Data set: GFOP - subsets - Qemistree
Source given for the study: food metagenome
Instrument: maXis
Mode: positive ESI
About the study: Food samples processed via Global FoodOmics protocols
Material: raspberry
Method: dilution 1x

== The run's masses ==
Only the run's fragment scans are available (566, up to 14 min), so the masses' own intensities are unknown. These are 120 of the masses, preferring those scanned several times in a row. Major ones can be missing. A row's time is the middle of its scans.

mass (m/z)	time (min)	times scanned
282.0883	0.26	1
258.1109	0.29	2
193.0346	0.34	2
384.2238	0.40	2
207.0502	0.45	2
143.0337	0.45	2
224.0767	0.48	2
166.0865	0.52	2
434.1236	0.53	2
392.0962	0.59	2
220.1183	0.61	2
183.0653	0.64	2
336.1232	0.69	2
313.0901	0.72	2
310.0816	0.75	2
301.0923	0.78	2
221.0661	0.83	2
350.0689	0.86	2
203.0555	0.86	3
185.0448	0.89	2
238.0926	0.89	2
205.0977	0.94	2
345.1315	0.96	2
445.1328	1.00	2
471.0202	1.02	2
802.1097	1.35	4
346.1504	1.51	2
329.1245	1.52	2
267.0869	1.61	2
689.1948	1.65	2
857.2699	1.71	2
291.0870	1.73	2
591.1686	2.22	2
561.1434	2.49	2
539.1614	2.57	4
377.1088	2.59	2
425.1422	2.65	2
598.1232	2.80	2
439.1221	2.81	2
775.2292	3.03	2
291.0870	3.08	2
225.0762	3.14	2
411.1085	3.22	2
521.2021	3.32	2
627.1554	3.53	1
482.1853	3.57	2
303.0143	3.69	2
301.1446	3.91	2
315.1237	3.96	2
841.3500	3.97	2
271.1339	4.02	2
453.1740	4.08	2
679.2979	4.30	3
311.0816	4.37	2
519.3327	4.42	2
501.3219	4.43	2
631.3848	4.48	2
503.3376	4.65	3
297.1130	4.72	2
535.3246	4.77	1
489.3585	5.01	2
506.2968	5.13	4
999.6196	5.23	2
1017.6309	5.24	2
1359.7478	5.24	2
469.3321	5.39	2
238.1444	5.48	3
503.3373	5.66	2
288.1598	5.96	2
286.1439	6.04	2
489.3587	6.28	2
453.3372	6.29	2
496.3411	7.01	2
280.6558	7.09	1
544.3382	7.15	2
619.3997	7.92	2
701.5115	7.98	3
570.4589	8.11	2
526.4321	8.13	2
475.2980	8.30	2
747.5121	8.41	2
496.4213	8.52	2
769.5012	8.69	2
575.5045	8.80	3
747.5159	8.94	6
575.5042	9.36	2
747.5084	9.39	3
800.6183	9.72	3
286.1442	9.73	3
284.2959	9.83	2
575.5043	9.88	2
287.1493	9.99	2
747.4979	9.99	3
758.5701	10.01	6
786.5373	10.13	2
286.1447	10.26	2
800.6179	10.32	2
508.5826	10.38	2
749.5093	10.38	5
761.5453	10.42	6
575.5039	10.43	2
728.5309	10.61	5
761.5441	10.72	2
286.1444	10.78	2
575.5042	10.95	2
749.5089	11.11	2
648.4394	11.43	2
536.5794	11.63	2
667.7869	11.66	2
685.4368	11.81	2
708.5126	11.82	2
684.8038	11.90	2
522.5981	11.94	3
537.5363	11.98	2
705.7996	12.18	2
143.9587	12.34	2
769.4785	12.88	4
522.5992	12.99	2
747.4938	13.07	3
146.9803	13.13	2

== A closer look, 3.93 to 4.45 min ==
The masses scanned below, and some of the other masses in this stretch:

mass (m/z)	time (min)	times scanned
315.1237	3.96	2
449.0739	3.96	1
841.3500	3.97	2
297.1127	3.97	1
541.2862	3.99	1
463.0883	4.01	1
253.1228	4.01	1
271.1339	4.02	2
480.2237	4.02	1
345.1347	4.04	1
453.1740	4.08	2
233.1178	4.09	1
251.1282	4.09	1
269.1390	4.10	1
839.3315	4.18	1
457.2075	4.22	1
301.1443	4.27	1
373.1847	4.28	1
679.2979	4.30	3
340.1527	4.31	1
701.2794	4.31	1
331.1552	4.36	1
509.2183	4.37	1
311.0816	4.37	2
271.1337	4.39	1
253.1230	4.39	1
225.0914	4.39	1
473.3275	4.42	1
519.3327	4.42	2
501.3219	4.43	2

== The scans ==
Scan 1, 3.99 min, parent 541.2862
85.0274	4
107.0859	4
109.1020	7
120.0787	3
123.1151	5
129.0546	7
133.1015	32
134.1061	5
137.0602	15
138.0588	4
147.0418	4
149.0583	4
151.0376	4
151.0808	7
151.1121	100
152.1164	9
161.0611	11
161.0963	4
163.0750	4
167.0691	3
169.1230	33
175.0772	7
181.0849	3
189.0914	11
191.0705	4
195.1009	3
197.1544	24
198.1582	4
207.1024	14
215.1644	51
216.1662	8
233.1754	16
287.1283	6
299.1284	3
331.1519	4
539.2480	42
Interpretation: Tentative composition C24H45O13+.
Peaks: 109.1020 C8H13+; 129.0546 C6H9O3+; 133.1015 C10H13+; 137.0602 C8H9O2+; 151.1121 C10H15O+; 163.0750 C10H11O2+; 169.1230 C10H17O2+; 189.0914 C12H13O2+; 191.0705 C11H11O3+; 197.1544 C12H21O2+; 207.1024 C12H15O3+; 215.1644 C12H23O3+; 233.1754 C12H25O4+; 287.1283 C17H19O4+

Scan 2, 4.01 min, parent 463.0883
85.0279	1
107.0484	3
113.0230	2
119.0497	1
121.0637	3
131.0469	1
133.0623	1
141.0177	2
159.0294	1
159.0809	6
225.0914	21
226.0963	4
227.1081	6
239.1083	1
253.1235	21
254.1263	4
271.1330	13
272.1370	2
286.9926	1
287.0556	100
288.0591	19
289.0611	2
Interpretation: The ion is C21H19O12+. Likely class: Flavonoids.
Peaks: 159.0809 C11H11O+; 225.0914 C15H13O2+; 287.0556 C15H11O6+ loss of C6H8O6
Structure candidates, most likely first: 0.10 O=C(O)C1OC(Oc2cc3c(O)cc(O)cc3[o+]c2-c2ccc(O)c(O)c2)C(O)C(O)C1O as [M]+; 0.05 O=C(O)C1OC(Oc2cc(O)c3cc(O)c(-c4ccc(O)c(O)c4)[o+]c3c2)C(O)C(O)C1O as [M]+; 0.04 Luteolin 7-glucuronide, O=C(O)C1OC(Oc2cc(O)c3c(=O)cc(-c4ccc(O)c(O)c4)oc3c2)C(O)C(O)C1O as [M+H]+; 0.81 not listed

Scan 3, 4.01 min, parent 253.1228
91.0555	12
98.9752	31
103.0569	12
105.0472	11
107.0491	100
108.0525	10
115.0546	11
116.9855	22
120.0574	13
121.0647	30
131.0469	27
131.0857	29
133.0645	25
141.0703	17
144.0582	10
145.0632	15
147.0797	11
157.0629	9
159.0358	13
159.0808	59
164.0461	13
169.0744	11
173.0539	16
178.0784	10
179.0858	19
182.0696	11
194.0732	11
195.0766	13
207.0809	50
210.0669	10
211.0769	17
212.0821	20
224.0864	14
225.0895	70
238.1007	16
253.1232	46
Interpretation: The ion is C17H17O2+. This ion alone may not settle the call.
Peaks: 107.0491 C7H7O+ loss of C10H10O; 115.0546 C9H7+ loss of C8H10O2; 120.0574 C8H8O+•; 121.0647 C8H9O+ loss of C9H8O; 131.0857 C10H11+ loss of C7H6O2; 133.0645 C9H9O+ loss of C8H8O; 141.0703 C11H9+ loss of C6H8O2; 147.0797 C10H11O+ loss of C7H6O; 159.0808 C11H11O+ loss of C6H6O; 179.0858 C14H11+ loss of C3H6O2; 194.0732 C14H10O+•; 207.0809 C15H11O+ loss of C2H6O; 210.0669 C14H10O2+•; 253.1232 C17H17O2+ precursor

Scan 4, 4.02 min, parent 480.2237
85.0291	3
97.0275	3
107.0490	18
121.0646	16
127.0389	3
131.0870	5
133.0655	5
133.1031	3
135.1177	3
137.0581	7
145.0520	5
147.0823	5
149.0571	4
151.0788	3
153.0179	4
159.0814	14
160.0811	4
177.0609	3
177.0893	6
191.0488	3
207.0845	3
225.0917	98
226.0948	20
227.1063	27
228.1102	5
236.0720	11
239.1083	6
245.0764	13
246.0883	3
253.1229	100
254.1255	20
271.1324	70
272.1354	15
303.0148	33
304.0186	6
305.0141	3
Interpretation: C24H34NO9+; most likely C24H30O9 as [M+NH4]+. No structure assigned.
Peaks: 107.0490 C7H7O+; 121.0646 C8H9O+; 133.0655 C9H9O+; 159.0814 C11H11O+; 225.0917 C15H13O2+; 227.1063 C15H15O2+; 253.1229 C17H17O2+; 271.1324 C17H19O3+
Structure candidates for C24H30O9 [M+NH4]+, most likely first: 0.09 OCCCc1ccc2c(c1)C(CO)C(c1ccc(OC3OC(CO)C(O)C(O)C3O)cc1)O2; 0.05 OCCCc1ccc2c(c1)C(COC1OC(CO)C(O)C(O)C1O)C(c1ccc(O)cc1)O2 (in silico); 0.86 not listed

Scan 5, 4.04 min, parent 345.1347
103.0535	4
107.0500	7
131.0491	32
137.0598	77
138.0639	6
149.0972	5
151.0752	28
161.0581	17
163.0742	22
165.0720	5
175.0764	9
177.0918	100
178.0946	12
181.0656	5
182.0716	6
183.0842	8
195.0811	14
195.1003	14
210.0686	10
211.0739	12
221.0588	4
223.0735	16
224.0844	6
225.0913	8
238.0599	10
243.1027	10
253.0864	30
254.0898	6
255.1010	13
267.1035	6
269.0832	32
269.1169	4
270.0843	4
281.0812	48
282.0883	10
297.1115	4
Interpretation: Unassigned.

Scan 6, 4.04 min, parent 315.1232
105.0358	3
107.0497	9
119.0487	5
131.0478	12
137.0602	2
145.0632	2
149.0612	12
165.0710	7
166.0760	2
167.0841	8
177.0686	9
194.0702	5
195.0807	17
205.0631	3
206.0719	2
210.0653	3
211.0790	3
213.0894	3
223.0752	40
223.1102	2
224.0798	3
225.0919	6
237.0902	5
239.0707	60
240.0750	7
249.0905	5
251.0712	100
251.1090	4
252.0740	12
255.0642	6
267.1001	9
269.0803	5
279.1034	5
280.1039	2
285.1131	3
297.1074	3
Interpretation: C18H19O5+; most likely C18H18O5 as [M+H]+. No structure assigned.
Peaks: 107.0497 C7H7O+; 119.0487 C8H7O+ loss of C10H12O4; 195.0807 C14H11O+ loss of C4H8O4; 223.0752 C15H11O2+ loss of C3H8O3; 225.0919 C15H13O2+ loss of C3H6O3; 237.0902 C16H13O2+ loss of C2H6O3; 239.0707 C15H11O3+ loss of C3H8O2; 249.0905 C17H13O2+; 251.0712 C16H11O3+; 269.0803 C16H13O4+ loss of C2H6O
Structure candidates for C18H18O5 [M+H]+, most likely first: 0.21 3-[3-(3,4,5-trimethoxyphenyl)phenyl]prop-2-enoic acid, COc1cc(-c2cccc(C=CC(=O)O)c2)cc(OC)c1OC; 0.14 3-Methoxymollugin, COC(=O)c1c2c(c3ccccc3c1O)OC(C)(C)C(OC)=C2; 0.65 not listed

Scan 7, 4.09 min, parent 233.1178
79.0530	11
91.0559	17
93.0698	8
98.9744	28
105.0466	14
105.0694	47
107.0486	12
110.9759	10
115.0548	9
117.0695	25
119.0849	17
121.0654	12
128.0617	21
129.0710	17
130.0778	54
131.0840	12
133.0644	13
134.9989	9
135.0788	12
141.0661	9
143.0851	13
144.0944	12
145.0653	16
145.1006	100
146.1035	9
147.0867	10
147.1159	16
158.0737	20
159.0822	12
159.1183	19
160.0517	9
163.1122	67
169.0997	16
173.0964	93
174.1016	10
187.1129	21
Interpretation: C14H17O3+; most likely C14H16O3 as [M+H]+. No structure assigned.
Peaks: 93.0698 C7H9+ loss of C7H8O3; 105.0694 C8H9+ loss of C6H8O3; 107.0486 C7H7O+ loss of C7H10O2; 115.0548 C9H7+ loss of C5H10O3; 117.0695 C9H9+ loss of C5H8O3; 119.0849 C9H11+ loss of C5H6O3; 121.0654 C8H9O+ loss of C6H8O2; 128.0617 C10H8+•; 130.0778 C10H10+•; 133.0644 C9H9O+ loss of C5H8O2; 143.0851 C11H11+ loss of C3H6O3; 145.0653 C10H9O+ loss of C4H8O2; 145.1006 C11H13+ loss of C3H4O3; 147.1159 C11H15+ loss of C3H2O3; 158.0737 C11H10O+•; 163.1122 C11H15O+ loss of C3H2O2; 173.0964 C12H13O+ loss of C2H4O2

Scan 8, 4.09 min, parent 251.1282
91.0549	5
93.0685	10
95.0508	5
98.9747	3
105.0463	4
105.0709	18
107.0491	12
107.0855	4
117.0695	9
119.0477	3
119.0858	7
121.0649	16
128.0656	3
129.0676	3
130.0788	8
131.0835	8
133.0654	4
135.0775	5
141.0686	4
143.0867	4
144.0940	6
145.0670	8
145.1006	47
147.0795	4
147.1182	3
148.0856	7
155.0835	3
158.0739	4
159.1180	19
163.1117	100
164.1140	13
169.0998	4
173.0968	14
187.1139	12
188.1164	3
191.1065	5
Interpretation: C14H19O4+; most likely C14H18O4 as [M+H]+. No structure assigned.
Peaks: 91.0549 C7H7+ loss of C7H12O4; 105.0709 C8H9+ loss of C6H10O4; 107.0491 C7H7O+ loss of C7H12O3; 117.0695 C9H9+ loss of C5H10O4; 119.0858 C9H11+ loss of C5H8O4; 121.0649 C8H9O+ loss of C6H10O3; 133.0654 C9H9O+ loss of C5H10O3; 145.1006 C11H13+ loss of C3H6O4; 163.1117 C11H15O+ loss of C3H4O3; 173.0968 C12H13O+ loss of C2H6O3; 191.1065 C12H15O2+ loss of C2H4O2

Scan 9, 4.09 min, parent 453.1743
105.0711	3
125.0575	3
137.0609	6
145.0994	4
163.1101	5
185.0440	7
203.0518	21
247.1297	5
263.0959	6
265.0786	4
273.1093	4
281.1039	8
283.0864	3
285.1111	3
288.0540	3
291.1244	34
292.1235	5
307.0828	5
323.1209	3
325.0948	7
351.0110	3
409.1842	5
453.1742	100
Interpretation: C20H30NaO10+; most likely C20H30O10 as [M+Na]+. No structure assigned.

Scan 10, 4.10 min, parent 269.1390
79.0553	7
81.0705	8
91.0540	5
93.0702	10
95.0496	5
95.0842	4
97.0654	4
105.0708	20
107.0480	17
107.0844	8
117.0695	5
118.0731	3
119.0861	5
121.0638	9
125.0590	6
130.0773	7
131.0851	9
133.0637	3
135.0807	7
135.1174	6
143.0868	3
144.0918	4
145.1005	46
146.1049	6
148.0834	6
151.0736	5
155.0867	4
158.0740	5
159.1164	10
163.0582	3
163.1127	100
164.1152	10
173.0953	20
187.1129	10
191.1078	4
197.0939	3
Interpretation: The ion is C14H21O5+. This ion alone may not settle the call.
Peaks: 81.0705 C6H9+ loss of C8H12O5; 91.0540 C7H7+ loss of C7H14O5; 93.0702 C7H9+ loss of C7H12O5; 95.0496 C6H7O+ loss of C8H14O4; 97.0654 C6H9O+ loss of C8H12O4; 105.0708 C8H9+ loss of C6H12O5; 117.0695 C9H9+ loss of C5H12O5; 119.0861 C9H11+ loss of C5H10O5; 125.0590 C7H9O2+ loss of C7H12O3; 131.0851 C10H11+ loss of C4H10O5; 135.0807 C9H11O+ loss of C5H10O4; 135.1174 C10H15+ loss of C4H6O5; 145.1005 C11H13+ loss of C3H8O5; 159.1164 C12H15+ loss of C2H6O5; 163.1127 C11H15O+ loss of C3H6O4; 173.0953 C12H13O+

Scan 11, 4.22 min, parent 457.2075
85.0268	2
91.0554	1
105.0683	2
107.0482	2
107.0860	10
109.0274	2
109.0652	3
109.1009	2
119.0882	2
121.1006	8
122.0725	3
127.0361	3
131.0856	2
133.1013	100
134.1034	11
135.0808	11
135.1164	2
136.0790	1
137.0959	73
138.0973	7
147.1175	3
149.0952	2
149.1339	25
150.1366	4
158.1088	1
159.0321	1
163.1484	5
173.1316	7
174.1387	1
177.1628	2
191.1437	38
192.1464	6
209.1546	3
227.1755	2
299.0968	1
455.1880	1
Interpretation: The ion is C22H33O10+. Likely class: Fatty Acyls.
Peaks: 107.0860 C8H11+; 121.1006 C9H13+; 133.1013 C10H13+; 135.0808 C9H11O+; 137.0959 C9H13O+; 163.1484 C12H19+; 173.1316 C13H17+; 191.1437 C13H19O+

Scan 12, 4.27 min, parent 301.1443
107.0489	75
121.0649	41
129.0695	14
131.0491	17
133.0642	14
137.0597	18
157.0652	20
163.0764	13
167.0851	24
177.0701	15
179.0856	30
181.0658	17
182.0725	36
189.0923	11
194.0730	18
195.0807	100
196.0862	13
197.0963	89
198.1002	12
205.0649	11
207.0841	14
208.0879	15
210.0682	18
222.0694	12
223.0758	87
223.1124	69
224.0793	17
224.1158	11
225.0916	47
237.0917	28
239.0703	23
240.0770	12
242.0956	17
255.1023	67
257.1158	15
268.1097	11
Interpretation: The ion is C18H21O4+.
Peaks: 107.0489 C7H7O+ loss of C11H14O3; 121.0649 C8H9O+ loss of C10H12O3; 129.0695 C10H9+ loss of C8H12O4; 131.0491 C9H7O+ loss of C9H14O3; 133.0642 C9H9O+ loss of C9H12O3; 137.0597 C8H9O2+ loss of C10H12O2; 157.0652 C11H9O+ loss of C7H12O3; 163.0764 C10H11O2+ loss of C8H10O2; 167.0851 C13H11+ loss of C5H10O4; 179.0856 C14H11+ loss of C4H10O4; 181.0658 C13H9O+ loss of C5H12O3; 182.0725 C13H10O+•; 194.0730 C14H10O+•; 195.0807 C14H11O+ loss of C4H10O3; 197.0963 C14H13O+ loss of C4H8O3; 205.0649 C15H9O+; 208.0879 C15H12O+•; 210.0682 C14H10O2+•; 223.0758 C15H11O2+; 223.1124 C16H15O+ loss of C2H6O3; 225.0916 C15H13O2+ loss of C3H8O2; 237.0917 C16H13O2+; 239.0703 C15H11O3+; 255.1023 C16H15O3+ loss of C2H6O; 268.1097 C17H16O3+•

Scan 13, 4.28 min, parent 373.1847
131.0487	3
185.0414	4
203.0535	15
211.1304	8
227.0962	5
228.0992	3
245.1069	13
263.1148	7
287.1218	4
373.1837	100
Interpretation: Tentative composition C16H30NaO8+. A better scan would help confirm this.

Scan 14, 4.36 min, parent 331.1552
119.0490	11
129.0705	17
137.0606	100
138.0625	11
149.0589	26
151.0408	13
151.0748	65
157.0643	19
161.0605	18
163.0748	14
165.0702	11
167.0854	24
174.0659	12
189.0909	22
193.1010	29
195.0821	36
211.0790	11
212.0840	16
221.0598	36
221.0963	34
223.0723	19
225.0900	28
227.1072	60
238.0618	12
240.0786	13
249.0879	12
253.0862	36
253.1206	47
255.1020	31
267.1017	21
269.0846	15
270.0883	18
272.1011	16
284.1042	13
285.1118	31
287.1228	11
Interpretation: C19H23O5+; most likely C19H22O5 as [M+H]+. No structure assigned.
Peaks: 119.0490 C8H7O+; 129.0705 C10H9+; 137.0606 C8H9O2+ loss of C11H14O3; 149.0589 C9H9O2+ loss of C10H14O3; 151.0748 C9H11O2+ loss of C10H12O3; 157.0643 C11H9O+ loss of C8H14O4; 161.0605 C10H9O2+ loss of C9H14O3; 163.0748 C10H11O2+ loss of C9H12O3; 165.0702 C13H9+ loss of C6H14O5; 167.0854 C13H11+ loss of C6H12O5; 189.0909 C12H13O2+ loss of C7H10O3; 193.1010 C15H13+ loss of C4H10O5; 212.0840 C14H12O2+•; 221.0963 C16H13O+; 227.1072 C15H15O2+ loss of C4H8O3; 240.0786 C15H12O3+•; 253.0862 C16H13O3+; 255.1020 C16H15O3+ loss of C3H8O2; 267.1017 C17H15O3+; 270.0883 C16H14O4+•; 284.1042 C17H16O4+•; 285.1118 C17H17O4+ loss of C2H6O

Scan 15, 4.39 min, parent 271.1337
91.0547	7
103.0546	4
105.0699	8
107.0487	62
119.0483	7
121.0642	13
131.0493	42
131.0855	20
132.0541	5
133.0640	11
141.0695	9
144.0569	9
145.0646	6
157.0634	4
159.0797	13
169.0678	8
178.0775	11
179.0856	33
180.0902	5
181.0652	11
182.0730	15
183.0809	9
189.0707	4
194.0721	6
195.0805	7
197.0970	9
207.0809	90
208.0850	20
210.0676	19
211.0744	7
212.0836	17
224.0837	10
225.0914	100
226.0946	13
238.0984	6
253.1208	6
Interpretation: The ion is C17H19O3+.
Peaks: 91.0547 C7H7+ loss of C10H12O3; 103.0546 C8H7+ loss of C9H12O3; 105.0699 C8H9+ loss of C9H10O3; 107.0487 C7H7O+ loss of C10H12O2; 119.0483 C8H7O+ loss of C9H12O2; 121.0642 C8H9O+ loss of C9H10O2; 131.0493 C9H7O+ loss of C8H12O2; 131.0855 C10H11+ loss of C7H8O3; 133.0640 C9H9O+ loss of C8H10O2; 141.0695 C11H9+ loss of C6H10O3; 145.0646 C10H9O+ loss of C7H10O2; 159.0797 C11H11O+ loss of C6H8O2; 178.0775 C14H10+•; 179.0856 C14H11+ loss of C3H8O3; 181.0652 C13H9O+ loss of C4H10O2; 182.0730 C13H10O+•; 183.0809 C13H11O+ loss of C4H8O2; 189.0707 C15H9+; 195.0805 C14H11O+ loss of C3H8O2; 197.0970 C14H13O+ loss of C3H6O2; 207.0809 C15H11O+; 210.0676 C14H10O2+•; 211.0744 C14H11O2+ loss of C3H8O; 212.0836 C14H12O2+•; 224.0837 C15H12O2+•; 225.0914 C15H13O2+ loss of C2H6O

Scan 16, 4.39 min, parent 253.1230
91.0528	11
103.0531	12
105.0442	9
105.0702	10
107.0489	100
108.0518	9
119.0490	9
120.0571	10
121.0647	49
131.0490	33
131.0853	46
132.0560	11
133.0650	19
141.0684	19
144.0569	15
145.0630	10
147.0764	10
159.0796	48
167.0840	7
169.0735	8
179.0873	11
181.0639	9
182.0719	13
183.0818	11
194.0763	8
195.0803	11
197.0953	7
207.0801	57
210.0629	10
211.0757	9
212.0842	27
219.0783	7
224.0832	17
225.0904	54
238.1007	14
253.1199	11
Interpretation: The ion is C17H17O2+.
Peaks: 105.0702 C8H9+ loss of C9H8O2; 107.0489 C7H7O+ loss of C10H10O; 119.0490 C8H7O+ loss of C9H10O; 121.0647 C8H9O+ loss of C9H8O; 131.0490 C9H7O+ loss of C8H10O; 131.0853 C10H11+ loss of C7H6O2; 132.0560 C9H8O+•; 133.0650 C9H9O+ loss of C8H8O; 144.0569 C10H8O+•; 159.0796 C11H11O+ loss of C6H6O; 181.0639 C13H9O+ loss of C4H8O; 182.0719 C13H10O+•; 195.0803 C14H11O+ loss of C3H6O; 197.0953 C14H13O+ loss of C3H4O; 207.0801 C15H11O+ loss of C2H6O; 211.0757 C14H11O2+ loss of C3H6; 212.0842 C14H12O2+•; 224.0832 C15H12O2+•; 225.0904 C15H13O2+ loss of C2H4; 253.1199 C17H17O2+ precursor
Structure candidates for C17H16O2 [M+H]+, most likely first: 0.04 4-[(1Z)-2-(4-hydroxyphenyl)penta-1,4-dienyl]phenol, C=CCC(=Cc1ccc(O)cc1)c1ccc(O)cc1; 0.04 C=CCc1cc(C=Cc2ccc(O)cc2)ccc1O (in silico); 0.03 C=CCc1ccc(O)c(C=Cc2ccc(O)cc2)c1 (in silico); 0.89 not listed

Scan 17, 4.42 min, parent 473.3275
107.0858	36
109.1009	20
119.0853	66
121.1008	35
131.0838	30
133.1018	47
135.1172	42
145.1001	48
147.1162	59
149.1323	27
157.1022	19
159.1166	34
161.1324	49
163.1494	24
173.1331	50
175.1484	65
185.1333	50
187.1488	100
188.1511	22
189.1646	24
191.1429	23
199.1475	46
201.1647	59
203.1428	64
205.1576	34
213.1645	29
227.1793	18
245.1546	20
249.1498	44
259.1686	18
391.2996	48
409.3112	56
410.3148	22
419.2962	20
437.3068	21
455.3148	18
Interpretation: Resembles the [M+H]+ spectrum of ilexgeninA (CC1CCC2(C(=O)O)CCC3(C)C(=CCC4C5(C)CCC(O)C(C)(C(=O)O)C5CCC43C)C2C1(C)O, m/z 503.3367); the precursor differs by -CH2O. (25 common, 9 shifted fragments) Formula C29H44O5, [M+H]+. Treat the relationship as a lead only.
Peaks: 107.0858 C8H11+; 109.1009 C8H13+; 119.0853 C9H11+; 121.1008 C9H13+; 133.1018 C10H13+; 135.1172 C10H15+; 147.1162 C11H15+; 149.1323 C11H17+; 157.1022 C12H13+; 159.1166 C12H15+; 161.1324 C12H17+; 173.1331 C13H17+; 175.1484 C13H19+; 185.1333 C14H17+; 187.1488 C14H19+; 189.1646 C14H21+; 191.1429 C13H19O+; 199.1475 C15H19+; 201.1647 C15H21+; 213.1645 C16H21+; 391.2996 C28H39O+; 409.3112 C28H41O2+ loss of CH2O2 + H2O; 437.3068 C29H41O3+ loss of 2 H2O

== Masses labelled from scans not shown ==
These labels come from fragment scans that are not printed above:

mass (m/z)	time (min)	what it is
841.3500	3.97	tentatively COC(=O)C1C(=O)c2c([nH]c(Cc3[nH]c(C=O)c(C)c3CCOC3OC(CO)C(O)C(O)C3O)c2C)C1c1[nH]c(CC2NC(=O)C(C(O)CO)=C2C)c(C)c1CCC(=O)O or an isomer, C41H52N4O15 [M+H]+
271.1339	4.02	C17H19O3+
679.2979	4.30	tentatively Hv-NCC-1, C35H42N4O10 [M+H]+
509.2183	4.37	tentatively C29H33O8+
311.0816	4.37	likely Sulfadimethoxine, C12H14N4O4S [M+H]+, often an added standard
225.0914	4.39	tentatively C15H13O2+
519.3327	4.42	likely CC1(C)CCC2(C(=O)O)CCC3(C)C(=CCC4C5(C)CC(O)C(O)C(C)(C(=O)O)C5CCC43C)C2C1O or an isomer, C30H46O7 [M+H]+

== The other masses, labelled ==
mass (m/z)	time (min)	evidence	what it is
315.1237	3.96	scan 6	probably C18H18O5 [M+H]+
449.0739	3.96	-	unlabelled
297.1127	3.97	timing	probably [M+H-H2O]+ of the molecule that gives 315.1237 (C18H18O5)
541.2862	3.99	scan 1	tentatively C24H45O13+
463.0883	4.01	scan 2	C21H19O12+
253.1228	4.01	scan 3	probably C17H17O2+
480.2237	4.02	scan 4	probably C24H30O9 [M+NH4]+
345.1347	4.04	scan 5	unlabelled
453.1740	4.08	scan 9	probably C20H30O10 [M+Na]+
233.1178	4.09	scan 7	probably C14H16O3 [M+H]+
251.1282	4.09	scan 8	probably C14H18O4 [M+H]+
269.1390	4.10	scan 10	probably C14H21O5+
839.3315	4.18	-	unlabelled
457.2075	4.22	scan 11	C22H33O10+
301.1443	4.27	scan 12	C18H21O4+
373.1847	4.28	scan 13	tentatively C16H30NaO8+
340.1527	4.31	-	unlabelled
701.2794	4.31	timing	probably [M+Na]+ of the molecule that gives 679.2979 (tentatively Hv-NCC-1)
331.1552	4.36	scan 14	probably C19H22O5 [M+H]+
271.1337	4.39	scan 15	C17H19O3+
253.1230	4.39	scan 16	C17H17O2+
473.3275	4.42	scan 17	probably C29H44O5 [M+H]+
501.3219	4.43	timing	probably [M+H-H2O]+ of the molecule that gives 519.3327 (C30H46O7)

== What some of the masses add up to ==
- At 3.96 min, 2 masses probably come from one molecule, C18H18O5: 315.1237 [M+H]+ and 297.1127 [M+H-H2O]+.
- At 4.30 min, 2 masses probably come from one molecule, tentatively Hv-NCC-1 (C35H42N4O10): 679.2979 [M+H]+ and 701.2794 [M+Na]+.
- At 4.42 min, 2 masses probably come from one molecule, likely CC1(C)CCC2(C(=O)O)CCC3(C)C(=CCC4C5(C)CC(O)C(O)C(C)(C(=O)O)C5CCC43C)C2C1O or an isomer (C30H46O7): 519.3327 [M+H]+ and 501.3219 [M+H-H2O]+.